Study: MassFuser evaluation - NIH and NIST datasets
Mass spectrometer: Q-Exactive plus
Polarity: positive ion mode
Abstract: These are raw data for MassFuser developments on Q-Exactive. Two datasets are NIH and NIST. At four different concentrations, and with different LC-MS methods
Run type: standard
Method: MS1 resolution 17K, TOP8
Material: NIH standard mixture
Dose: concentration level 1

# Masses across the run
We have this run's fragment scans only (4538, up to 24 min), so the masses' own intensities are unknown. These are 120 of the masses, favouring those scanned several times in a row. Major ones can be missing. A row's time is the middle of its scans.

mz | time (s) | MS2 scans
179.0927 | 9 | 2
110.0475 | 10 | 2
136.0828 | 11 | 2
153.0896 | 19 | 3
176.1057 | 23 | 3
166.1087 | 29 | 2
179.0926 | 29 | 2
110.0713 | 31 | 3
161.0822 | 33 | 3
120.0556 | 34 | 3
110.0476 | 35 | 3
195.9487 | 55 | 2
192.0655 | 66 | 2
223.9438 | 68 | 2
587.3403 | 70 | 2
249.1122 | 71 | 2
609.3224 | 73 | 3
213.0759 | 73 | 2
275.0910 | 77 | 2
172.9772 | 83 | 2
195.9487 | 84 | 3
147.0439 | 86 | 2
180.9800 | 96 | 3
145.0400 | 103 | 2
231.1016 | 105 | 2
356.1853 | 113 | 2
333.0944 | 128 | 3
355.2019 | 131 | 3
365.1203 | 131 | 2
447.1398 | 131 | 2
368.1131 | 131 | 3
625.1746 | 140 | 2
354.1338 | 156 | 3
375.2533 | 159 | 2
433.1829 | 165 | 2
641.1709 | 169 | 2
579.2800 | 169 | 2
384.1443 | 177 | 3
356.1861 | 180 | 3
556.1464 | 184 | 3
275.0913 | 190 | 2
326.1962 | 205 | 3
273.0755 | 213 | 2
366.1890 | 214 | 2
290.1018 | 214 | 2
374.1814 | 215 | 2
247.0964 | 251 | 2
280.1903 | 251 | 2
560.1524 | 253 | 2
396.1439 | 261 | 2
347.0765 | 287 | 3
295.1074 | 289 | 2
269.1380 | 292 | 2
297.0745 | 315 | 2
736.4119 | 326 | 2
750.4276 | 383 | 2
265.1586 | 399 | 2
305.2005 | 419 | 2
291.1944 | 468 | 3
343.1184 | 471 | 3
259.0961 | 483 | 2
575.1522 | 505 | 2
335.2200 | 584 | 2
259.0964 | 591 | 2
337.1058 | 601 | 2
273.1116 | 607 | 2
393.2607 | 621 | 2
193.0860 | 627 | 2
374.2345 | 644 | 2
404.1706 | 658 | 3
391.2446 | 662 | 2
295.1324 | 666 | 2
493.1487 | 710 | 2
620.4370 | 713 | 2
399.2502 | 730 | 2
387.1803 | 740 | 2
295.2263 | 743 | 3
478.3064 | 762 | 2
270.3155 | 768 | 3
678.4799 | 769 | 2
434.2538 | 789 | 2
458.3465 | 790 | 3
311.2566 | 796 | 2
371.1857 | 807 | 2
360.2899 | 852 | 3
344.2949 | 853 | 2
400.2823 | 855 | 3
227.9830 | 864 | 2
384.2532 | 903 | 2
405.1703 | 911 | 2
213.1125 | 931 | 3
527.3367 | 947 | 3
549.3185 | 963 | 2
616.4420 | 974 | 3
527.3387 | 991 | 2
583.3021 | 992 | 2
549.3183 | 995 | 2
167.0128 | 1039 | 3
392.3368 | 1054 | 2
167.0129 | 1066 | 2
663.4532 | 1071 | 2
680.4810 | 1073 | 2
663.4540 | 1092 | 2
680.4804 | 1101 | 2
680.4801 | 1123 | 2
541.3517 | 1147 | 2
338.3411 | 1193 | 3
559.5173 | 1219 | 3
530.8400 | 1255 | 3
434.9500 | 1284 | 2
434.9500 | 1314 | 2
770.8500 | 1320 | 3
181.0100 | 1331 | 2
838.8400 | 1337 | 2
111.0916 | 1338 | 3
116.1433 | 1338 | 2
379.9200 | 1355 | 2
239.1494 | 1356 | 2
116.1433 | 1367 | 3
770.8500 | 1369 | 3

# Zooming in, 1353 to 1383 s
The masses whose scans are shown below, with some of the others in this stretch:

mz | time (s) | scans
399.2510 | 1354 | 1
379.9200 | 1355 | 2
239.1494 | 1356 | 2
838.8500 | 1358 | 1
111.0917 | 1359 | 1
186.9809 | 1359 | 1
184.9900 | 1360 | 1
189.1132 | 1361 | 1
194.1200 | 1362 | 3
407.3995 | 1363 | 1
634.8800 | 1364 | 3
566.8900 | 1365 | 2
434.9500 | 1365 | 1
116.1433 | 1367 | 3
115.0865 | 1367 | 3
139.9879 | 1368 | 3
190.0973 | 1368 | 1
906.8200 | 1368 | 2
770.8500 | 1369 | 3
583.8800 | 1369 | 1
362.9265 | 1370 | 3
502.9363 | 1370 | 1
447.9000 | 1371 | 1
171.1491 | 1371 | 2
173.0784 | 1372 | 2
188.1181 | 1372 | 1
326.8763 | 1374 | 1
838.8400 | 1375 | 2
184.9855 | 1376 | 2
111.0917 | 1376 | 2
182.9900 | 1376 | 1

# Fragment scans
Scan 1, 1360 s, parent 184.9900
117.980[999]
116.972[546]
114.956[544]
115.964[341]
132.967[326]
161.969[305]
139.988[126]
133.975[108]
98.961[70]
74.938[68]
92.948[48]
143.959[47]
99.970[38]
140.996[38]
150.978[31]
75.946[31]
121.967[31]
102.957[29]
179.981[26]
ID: Likely inorganic or metal-containing ion.

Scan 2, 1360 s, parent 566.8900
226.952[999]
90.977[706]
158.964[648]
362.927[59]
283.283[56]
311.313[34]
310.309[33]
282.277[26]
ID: Likely salt cluster ion.

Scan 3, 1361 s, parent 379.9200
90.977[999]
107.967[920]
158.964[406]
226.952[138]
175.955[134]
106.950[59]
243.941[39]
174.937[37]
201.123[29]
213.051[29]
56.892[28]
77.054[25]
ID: Likely inorganic or metal-containing ion.

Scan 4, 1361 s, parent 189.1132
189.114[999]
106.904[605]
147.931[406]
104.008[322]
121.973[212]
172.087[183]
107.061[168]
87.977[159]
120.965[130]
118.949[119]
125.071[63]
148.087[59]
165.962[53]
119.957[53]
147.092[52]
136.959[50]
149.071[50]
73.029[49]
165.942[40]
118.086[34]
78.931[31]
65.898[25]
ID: Losses from the precursor: NH3 to 172.087. Ion formula probably C10H13N4+. This spectrum alone may not be enough to confirm it. Much of the strong signal is not assigned to this ion.

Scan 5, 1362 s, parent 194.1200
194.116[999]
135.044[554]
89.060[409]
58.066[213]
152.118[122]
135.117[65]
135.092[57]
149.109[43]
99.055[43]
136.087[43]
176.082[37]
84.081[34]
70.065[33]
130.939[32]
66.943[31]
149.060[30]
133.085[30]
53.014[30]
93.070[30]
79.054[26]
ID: Assigned ions: 135.117 C10H15+, 135.044 C8H7O2+, 58.066 C3H8N+. C11H16NO2+; most likely C11H15NO2 as [M+H]+. No structure assigned.

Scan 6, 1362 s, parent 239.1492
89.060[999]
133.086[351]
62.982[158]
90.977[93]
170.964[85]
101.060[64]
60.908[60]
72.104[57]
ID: [M+H]+ of C10H22O6; a weak lead is pentaethylene glycol, OCCOCCOCCOCCOCCO or something close to it.
Possible structures for C10H22O6 [M+H]+ (probability):
- 50% pentaethylene glycol, OCCOCCOCCOCCOCCO
- 50% something else

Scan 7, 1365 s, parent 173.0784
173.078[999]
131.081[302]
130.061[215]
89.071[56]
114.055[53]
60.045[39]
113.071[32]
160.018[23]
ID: Low-mass fragments fit 131.081 C5H11N2O2+, 114.055 C5H8NO2+, 113.071 C5H9N2O+.

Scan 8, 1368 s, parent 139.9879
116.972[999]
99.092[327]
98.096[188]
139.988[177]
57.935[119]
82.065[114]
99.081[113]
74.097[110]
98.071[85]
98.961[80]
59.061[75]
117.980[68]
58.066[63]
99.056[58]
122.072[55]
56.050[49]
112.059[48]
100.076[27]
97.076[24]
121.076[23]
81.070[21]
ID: Probably not a sample metabolite as such: nickel adduct ion, NiC4H6N2+.

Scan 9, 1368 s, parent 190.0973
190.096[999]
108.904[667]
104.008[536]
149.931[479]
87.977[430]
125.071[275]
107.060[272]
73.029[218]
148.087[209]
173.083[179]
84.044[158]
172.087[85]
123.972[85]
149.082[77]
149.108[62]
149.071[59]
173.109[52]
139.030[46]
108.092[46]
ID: Losses from the precursor: H2O to 172.087, C2H2O to 148.087. Ion formula probably C10H12N3O+. Another ion of the same compound would help confirm this.

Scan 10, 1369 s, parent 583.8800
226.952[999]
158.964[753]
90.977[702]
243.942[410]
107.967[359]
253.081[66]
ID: Likely inorganic or metal-containing ion.

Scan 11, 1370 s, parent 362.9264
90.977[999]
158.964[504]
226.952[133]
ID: Likely salt cluster ion.

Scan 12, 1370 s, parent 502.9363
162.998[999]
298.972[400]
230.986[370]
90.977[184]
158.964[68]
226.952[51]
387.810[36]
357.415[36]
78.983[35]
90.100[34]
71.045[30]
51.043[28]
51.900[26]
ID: Likely inorganic or metal-containing ion.

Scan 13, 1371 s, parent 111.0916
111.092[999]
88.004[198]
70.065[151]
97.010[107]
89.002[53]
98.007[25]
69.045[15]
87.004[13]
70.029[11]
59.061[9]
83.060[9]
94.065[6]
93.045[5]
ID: Assigned product ions: 70.065 C4H8N+, 69.045 C3H5N2+, 59.061 C2H7N2+. Composition C6H11N2+; not identified further.

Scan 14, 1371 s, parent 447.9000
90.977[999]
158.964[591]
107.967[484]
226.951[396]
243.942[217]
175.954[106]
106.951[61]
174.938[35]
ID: Likely inorganic or metal-containing ion.

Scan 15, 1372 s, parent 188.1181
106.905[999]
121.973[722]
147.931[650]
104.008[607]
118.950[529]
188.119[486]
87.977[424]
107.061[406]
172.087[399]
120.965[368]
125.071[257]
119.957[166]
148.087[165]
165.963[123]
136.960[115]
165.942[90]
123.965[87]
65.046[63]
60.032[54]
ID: Low-mass fragments fit 172.087 C10H10N3+, 148.087 C8H10N3+, 107.061 C6H7N2+.

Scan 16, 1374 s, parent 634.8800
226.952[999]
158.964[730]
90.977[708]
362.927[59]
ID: Likely salt cluster ion.

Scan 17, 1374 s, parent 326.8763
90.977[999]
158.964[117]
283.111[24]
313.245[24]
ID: Likely inorganic or metal-containing ion.

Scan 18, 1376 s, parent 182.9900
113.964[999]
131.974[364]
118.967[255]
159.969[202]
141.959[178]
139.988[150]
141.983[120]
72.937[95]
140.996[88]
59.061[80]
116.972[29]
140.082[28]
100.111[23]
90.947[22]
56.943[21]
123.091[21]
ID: Likely inorganic or metal-containing ion. This scan alone may not settle the call.

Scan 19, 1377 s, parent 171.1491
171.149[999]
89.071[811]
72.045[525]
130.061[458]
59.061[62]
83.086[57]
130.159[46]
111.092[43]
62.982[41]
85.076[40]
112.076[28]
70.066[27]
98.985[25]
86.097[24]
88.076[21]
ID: Assigned ions: 89.071 C3H9N2O+, 72.045 C3H6NO+. [M+H]+ of C9H18N2O; best candidate, uncertain: 3-Cyclohexyl-1,1-dimethylurea, CN(C)C(=O)NC1CCCCC1.
Possible structures for C9H18N2O [M+H]+ (probability):
- 52% 3-Cyclohexyl-1,1-dimethylurea, CN(C)C(=O)NC1CCCCC1
- 48% something else

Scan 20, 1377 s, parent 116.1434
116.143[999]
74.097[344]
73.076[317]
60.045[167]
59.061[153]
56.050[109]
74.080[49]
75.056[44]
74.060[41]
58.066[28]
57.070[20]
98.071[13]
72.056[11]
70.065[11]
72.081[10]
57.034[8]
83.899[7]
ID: Losses from the precursor: C3H6 to 74.097. Assigned ions: 74.097 C4H12N+, 58.066 C3H8N+, 57.070 C4H9+. C7H18N+; most likely C7H17N as [M+H]+. No structure assigned.

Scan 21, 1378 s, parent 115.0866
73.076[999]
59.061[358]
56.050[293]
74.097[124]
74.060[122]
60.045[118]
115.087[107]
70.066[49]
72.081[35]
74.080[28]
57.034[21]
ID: Losses from the precursor: C2H2O to 73.076. C5H11N2O+; most likely C5H10N2O as [M+H]+. No structure assigned.
Possible structures for C5H10N2O [M+H]+ (probability):
- 12% N-(1-aminopropylidene)acetamide, CCC(N)=NC(C)=O
- 5% N-ethanimidoyl-N-methylacetamide, CC(=N)N(C)C(C)=O
- 83% something else

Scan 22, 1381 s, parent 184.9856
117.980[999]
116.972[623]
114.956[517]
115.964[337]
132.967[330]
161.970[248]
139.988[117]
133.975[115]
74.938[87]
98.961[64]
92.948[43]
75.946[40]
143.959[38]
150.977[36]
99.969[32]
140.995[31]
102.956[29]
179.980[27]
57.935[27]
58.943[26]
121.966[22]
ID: Likely inorganic or metal-containing ion.

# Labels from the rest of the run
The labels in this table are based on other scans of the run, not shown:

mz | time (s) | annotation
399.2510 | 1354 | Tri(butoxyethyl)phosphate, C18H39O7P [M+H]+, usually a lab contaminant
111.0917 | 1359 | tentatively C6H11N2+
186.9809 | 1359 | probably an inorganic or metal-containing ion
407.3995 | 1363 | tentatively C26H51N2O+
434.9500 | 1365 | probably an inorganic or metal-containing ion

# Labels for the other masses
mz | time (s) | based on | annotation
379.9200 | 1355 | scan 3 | probably an inorganic or metal-containing ion
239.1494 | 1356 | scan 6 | tentatively pentaethylene glycol or an isomer, C10H22O6 [M+H]+, usually a lab contaminant
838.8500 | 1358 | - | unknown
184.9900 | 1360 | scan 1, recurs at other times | probably an inorganic or metal-containing ion (perhaps background, or a peak's tail)
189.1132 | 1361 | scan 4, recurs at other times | tentatively C10H13N4+ (the spectrum may be mixed) (perhaps background, or a peak's tail)
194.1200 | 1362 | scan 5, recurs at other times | probably C11H15NO2 [M+H]+ (perhaps background, or a peak's tail)
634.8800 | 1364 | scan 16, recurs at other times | probably a salt cluster ion (perhaps background, or a peak's tail)
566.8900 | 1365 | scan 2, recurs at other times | probably a salt cluster ion (perhaps background, or a peak's tail)
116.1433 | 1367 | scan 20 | probably C7H17N [M+H]+
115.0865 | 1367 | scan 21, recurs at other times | probably C5H10N2O [M+H]+ (perhaps background, or a peak's tail)
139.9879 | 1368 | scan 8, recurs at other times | probably a nickel adduct ion (perhaps background, or a peak's tail)
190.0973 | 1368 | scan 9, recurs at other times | tentatively C10H12N3O+ (perhaps background, or a peak's tail)
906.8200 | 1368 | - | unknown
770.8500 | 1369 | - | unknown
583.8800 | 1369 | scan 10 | probably an inorganic or metal-containing ion
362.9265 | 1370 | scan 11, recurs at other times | probably a salt cluster ion (perhaps background, or a peak's tail)
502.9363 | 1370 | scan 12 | probably an inorganic or metal-containing ion
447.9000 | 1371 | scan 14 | probably an inorganic or metal-containing ion
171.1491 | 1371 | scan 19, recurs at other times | tentatively 3-Cyclohexyl-1,1-dimethylurea, C9H18N2O [M+H]+ (perhaps background, or a peak's tail)
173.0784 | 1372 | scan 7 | unknown
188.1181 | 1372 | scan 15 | unknown
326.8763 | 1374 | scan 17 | probably an inorganic or metal-containing ion
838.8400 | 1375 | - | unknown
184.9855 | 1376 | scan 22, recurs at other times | probably an inorganic or metal-containing ion (perhaps background, or a peak's tail)
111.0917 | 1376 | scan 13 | probably C6H11N2+
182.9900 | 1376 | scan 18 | probably an inorganic or metal-containing ion